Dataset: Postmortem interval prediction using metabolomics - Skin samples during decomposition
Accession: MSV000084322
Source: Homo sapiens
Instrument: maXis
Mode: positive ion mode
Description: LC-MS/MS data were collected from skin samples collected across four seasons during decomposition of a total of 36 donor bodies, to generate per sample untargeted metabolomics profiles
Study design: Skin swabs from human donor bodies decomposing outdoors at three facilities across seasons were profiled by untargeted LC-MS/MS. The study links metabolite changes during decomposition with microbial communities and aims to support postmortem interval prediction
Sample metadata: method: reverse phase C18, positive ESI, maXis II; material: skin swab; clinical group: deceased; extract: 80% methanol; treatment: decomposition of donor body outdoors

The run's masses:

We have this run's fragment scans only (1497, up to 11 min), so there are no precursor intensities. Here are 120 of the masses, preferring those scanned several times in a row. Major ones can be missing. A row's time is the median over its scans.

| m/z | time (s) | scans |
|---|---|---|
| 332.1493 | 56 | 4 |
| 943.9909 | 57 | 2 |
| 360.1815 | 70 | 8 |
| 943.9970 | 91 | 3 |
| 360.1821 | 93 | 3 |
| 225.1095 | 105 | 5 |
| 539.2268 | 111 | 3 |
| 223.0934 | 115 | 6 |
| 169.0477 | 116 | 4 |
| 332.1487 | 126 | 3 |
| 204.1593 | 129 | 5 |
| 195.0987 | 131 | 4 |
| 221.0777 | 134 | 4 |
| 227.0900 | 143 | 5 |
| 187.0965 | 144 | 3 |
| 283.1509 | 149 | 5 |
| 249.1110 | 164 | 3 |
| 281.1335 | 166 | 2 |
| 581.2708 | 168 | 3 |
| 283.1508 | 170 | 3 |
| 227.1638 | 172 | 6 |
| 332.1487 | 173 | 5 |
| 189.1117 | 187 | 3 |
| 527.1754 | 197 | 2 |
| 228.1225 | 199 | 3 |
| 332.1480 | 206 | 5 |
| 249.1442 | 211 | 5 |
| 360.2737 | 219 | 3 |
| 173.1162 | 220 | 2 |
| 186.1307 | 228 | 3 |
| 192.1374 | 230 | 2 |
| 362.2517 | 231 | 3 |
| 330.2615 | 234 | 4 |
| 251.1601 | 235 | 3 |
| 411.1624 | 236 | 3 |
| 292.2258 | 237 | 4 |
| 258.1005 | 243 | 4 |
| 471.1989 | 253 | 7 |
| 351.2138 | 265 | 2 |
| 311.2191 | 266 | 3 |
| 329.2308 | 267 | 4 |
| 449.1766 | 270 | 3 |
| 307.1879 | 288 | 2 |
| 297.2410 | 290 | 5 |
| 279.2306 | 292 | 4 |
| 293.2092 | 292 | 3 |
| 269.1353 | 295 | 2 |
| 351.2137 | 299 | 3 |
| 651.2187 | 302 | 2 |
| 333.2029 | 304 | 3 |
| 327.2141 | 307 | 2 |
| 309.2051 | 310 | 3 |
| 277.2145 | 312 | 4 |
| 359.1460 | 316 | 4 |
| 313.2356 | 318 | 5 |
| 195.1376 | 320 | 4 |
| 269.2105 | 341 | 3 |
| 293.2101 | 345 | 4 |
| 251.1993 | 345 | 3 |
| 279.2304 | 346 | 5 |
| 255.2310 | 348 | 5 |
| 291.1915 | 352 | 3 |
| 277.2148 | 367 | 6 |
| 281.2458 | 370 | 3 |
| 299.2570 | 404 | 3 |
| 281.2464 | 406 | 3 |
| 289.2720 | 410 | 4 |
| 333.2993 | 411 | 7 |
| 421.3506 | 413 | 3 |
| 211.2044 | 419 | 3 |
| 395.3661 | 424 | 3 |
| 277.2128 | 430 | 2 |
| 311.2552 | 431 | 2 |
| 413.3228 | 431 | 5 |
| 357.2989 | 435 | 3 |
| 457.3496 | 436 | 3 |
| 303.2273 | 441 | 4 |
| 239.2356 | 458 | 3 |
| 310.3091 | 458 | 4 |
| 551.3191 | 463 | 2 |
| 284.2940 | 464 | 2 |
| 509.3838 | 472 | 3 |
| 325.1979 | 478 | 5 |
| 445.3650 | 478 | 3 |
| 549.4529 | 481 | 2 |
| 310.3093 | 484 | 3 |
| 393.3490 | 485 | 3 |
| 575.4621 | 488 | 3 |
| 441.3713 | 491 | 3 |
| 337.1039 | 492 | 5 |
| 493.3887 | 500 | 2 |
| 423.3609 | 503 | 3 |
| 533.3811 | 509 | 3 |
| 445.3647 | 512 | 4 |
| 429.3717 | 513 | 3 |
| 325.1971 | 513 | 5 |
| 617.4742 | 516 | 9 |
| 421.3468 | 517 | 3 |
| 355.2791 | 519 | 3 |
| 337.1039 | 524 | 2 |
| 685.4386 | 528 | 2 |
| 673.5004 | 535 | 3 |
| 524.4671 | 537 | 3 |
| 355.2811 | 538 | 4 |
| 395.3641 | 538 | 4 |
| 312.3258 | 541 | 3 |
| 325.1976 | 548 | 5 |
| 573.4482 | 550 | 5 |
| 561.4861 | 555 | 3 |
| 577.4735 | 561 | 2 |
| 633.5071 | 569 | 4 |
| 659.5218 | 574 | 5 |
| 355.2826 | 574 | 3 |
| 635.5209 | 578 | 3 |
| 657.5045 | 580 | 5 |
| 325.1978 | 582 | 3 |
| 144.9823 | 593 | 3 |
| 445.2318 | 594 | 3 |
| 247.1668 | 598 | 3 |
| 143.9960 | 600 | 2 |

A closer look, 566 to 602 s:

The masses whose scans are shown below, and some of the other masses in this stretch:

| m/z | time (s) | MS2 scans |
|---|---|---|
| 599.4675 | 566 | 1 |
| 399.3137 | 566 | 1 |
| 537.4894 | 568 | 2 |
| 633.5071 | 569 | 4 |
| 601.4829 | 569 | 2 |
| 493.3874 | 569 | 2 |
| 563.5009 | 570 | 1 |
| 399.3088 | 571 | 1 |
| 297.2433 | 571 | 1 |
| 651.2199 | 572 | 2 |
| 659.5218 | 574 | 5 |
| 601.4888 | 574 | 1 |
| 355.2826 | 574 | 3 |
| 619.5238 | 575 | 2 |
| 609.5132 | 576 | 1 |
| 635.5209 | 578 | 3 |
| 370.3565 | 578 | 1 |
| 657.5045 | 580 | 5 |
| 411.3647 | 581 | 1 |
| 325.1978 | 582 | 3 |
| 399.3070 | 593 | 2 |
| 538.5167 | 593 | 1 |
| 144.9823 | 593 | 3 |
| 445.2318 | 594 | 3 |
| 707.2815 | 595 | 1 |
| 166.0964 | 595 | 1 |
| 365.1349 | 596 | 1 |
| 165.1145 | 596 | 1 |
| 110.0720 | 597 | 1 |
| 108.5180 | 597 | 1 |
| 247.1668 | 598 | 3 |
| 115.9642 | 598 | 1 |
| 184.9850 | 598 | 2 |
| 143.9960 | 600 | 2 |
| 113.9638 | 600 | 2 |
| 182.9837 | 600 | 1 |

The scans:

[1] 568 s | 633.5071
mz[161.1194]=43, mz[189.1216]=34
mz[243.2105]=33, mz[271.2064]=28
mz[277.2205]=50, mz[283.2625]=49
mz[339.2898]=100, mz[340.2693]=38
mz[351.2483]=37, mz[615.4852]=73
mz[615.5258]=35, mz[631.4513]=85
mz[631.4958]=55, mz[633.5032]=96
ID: Best ion formula, uncertain: C34H69N2O8+. This scan alone may not settle the call. Confidence 0.69.
Annotated peaks:
- 633.5032 C34H69N2O8+ precursor
- 351.2483 C16H35N2O6+
- 339.2898 C21H39O3+
- 283.2625 C18H35O2+
- 271.2064 C19H27O+
- 243.2105 C18H27+
- 189.1216 C8H17N2O3+
Candidates for C34H68N2O8 [M+H]+, with the chance of each:
- rhizochalin, CC(N)C(O)CCCCCCCC(=O)CCCCCCCCCCCCCCC(OC1OC(CO)C(O)C(O)C1O)C(C)N 0.30
- CC(N)C(O)CCCCCCCCCCCCCCC(=O)CCCCCCCC(OC1OC(CO)C(O)C(O)C1O)C(C)N 0.03
- not listed 0.67

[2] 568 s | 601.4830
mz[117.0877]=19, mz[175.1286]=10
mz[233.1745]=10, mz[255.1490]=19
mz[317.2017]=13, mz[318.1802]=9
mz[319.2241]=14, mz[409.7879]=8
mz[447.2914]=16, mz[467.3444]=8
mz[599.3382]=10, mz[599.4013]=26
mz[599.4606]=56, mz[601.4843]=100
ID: Best ion formula, uncertain: C36H66NaO5+. This ion alone may not settle the call.

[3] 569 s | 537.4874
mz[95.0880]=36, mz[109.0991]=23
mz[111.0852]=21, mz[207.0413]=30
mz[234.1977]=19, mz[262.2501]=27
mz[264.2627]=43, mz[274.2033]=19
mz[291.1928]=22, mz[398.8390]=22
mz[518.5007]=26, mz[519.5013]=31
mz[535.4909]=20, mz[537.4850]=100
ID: Best ion formula, uncertain: C34H65O4+. This ion alone may not settle the call. Some main peaks are unassigned, so the spectrum may be mixed.

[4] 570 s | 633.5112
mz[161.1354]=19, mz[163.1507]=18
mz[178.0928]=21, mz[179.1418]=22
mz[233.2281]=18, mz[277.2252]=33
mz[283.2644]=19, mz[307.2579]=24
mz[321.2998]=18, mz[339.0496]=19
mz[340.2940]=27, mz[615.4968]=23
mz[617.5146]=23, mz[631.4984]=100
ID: Best ion formula, uncertain: C39H69O6+. This scan alone may not settle the call.

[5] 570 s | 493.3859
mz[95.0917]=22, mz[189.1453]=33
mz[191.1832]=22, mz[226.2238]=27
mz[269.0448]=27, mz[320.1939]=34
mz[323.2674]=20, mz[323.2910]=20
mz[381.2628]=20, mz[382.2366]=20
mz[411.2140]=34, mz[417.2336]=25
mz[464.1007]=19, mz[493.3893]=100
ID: Best ion formula, uncertain: C28H54NaO5+. This scan alone may not settle the call.

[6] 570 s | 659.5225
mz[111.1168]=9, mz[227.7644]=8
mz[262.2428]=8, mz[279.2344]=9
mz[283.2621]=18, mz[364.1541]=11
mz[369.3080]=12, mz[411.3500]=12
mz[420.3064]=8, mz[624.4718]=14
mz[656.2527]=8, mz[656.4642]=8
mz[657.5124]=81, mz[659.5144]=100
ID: Best ion formula, uncertain: C39H72NaO6+. This scan alone may not settle the call.

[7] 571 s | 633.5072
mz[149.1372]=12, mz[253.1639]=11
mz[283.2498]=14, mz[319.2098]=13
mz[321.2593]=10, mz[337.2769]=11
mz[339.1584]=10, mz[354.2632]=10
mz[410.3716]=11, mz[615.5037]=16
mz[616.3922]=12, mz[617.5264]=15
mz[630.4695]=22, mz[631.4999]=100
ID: Best ion formula, uncertain: C39H69O6+.

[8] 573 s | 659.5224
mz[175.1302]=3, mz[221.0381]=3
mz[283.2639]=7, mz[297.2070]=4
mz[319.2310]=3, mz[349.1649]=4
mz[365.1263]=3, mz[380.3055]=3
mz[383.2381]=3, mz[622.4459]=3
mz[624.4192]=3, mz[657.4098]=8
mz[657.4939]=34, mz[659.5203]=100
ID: Best ion formula, uncertain: C39H72NaO6+. This scan alone may not settle the call.

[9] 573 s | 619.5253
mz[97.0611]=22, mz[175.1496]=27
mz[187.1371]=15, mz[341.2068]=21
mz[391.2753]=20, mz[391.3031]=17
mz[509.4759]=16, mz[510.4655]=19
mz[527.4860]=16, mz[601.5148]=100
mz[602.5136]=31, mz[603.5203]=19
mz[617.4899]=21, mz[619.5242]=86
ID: Best ion formula, uncertain: C39H71O5+. Some main peaks are unassigned, so the spectrum may be mixed.

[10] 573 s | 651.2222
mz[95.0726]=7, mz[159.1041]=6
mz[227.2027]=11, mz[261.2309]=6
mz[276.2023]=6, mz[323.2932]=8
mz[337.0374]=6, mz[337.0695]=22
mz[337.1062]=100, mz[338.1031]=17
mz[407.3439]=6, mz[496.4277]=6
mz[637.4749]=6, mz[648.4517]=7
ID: Composition C36H36NaO10+; not identified further. This scan alone may not settle the call. Confidence 0.94.

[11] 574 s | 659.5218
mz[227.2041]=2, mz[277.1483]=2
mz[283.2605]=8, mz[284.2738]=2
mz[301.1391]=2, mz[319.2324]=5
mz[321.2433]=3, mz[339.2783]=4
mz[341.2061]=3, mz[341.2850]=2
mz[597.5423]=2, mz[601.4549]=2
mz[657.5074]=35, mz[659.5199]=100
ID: Best ion formula, uncertain: C39H72NaO6+. This scan alone may not settle the call.

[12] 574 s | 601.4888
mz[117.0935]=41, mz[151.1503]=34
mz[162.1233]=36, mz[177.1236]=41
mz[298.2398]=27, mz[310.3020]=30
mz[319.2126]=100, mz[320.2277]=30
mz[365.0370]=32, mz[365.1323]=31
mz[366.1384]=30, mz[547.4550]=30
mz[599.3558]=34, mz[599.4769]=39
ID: Neutral losses: 3 H2O to 547.4550.

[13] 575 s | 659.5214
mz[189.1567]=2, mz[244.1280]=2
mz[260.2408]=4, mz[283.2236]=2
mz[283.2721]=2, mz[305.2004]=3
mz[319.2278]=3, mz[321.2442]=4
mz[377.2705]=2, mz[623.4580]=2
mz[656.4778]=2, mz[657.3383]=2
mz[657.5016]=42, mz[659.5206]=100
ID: Best ion formula, uncertain: C39H72NaO6+. This scan alone may not settle the call.

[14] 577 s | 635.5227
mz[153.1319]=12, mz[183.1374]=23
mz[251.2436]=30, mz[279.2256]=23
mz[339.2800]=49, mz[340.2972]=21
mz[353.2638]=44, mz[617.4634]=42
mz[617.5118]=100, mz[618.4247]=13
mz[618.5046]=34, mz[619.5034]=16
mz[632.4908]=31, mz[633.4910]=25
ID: Best ion formula, uncertain: C39H71O6+. This scan alone may not settle the call. Some main peaks are unassigned, so the spectrum may be mixed.

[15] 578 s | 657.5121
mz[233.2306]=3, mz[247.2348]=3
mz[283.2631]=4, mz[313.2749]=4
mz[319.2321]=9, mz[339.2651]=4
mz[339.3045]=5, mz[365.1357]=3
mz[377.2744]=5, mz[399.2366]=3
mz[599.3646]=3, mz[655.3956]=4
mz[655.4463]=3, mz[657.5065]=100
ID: Best ion formula, uncertain: C39H70NaO6+. This ion alone may not settle the call.

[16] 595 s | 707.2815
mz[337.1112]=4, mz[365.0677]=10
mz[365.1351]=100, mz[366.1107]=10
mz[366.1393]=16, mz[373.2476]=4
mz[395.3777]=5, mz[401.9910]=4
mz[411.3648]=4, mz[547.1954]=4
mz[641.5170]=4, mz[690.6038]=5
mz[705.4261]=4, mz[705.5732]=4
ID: Tentatively Di(propylene glycol) dibenzoate, CC(COCC(C)OC(=O)c1ccccc1)OC(=O)c1ccccc1 (C20H22O5, [2M+Na]+). This ion alone may not settle the call. Confidence 0.61.
Annotated peaks:
- 373.2476 C25H34NaO+
- 365.0677 C20H13O7+

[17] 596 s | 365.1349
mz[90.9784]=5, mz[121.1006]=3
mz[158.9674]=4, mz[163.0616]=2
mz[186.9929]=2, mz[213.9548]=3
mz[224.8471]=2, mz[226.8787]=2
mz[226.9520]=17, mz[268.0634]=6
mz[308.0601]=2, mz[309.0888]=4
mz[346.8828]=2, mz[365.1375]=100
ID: Best ion formula, uncertain: C20H22NaO5+. This ion alone may not settle the call.

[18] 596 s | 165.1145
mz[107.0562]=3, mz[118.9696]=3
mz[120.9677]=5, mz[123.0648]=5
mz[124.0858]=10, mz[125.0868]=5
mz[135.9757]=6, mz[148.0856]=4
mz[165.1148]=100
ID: Composition C8H13N4+; not identified further. This scan alone may not settle the call.

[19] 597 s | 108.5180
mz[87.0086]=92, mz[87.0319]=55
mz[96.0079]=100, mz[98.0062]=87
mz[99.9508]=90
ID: Likely inorganic or metal-containing ion. This scan alone may not settle the call. Confidence 0.75.

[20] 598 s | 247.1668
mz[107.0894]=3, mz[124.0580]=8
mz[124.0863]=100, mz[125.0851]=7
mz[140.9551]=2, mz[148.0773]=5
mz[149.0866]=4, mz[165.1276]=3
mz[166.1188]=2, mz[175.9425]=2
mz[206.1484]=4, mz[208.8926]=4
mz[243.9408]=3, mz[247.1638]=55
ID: Best ion formula, uncertain: C12H19N6+. This scan alone may not settle the call. Confidence 0.89.
Annotated peaks:
- 247.1638 C12H19N6+ precursor
- 124.0863 C6H10N3+

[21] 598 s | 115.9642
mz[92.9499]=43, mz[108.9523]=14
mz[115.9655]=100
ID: Likely inorganic or metal-containing ion. This scan alone may not settle the call. Confidence 0.78.

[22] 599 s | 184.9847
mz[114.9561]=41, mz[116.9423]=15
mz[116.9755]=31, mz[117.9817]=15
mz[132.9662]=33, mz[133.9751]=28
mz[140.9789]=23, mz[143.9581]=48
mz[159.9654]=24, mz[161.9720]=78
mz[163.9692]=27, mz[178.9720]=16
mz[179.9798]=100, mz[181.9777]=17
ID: Likely inorganic or metal-containing ion. This scan alone may not settle the call. Confidence 0.78.

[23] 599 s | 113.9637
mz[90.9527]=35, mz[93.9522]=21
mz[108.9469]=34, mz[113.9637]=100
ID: Likely inorganic or metal-containing ion. Confidence 0.80.

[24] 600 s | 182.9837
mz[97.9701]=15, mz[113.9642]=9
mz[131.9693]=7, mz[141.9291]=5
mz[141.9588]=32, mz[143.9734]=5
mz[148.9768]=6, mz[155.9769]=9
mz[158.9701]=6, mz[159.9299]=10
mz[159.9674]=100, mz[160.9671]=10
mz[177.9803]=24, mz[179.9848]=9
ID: Likely inorganic or metal-containing ion. Confidence 0.80.

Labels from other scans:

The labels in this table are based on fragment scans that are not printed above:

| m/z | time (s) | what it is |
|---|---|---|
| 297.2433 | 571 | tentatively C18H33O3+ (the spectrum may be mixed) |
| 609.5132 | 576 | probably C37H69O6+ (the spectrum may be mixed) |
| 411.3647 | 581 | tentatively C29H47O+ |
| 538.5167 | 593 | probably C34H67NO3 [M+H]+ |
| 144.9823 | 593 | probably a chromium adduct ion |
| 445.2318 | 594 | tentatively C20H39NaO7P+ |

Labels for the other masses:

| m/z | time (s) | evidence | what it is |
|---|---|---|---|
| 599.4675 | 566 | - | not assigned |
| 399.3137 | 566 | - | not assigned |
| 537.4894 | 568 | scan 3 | tentatively C34H65O4+ (the spectrum may be mixed) |
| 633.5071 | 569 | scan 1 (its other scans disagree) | tentatively C34H69N2O8+ |
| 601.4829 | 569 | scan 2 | tentatively C36H66NaO5+ |
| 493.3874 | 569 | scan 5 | tentatively C28H54NaO5+ |
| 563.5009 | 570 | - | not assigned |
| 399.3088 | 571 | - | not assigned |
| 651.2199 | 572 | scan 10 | probably C36H36NaO10+ |
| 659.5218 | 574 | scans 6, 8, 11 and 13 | tentatively C39H72NaO6+ |
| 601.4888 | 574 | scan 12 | not assigned |
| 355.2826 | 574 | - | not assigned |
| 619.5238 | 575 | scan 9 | tentatively C39H71O5+ (the spectrum may be mixed) |
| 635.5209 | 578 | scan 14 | tentatively C39H71O6+ (the spectrum may be mixed) |
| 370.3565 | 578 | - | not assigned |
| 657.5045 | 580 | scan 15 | tentatively C39H70NaO6+ |
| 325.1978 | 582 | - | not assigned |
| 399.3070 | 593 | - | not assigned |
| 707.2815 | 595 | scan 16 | tentatively Di(propylene glycol) dibenzoate, C20H22O5 [2M+Na]+, usually a lab contaminant |
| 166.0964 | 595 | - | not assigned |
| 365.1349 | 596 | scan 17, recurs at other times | tentatively C20H22NaO5+ (perhaps background, or a peak's tail) |
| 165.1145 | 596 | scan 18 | probably C8H13N4+ |
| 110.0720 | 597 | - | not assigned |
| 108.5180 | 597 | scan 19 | probably an inorganic or metal-containing ion |
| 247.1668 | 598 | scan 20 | tentatively C12H19N6+ |
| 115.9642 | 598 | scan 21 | probably an inorganic or metal-containing ion |
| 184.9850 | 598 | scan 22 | probably an inorganic or metal-containing ion |
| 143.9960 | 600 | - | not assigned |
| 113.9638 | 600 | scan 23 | probably an inorganic or metal-containing ion |
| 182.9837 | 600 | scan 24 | probably an inorganic or metal-containing ion |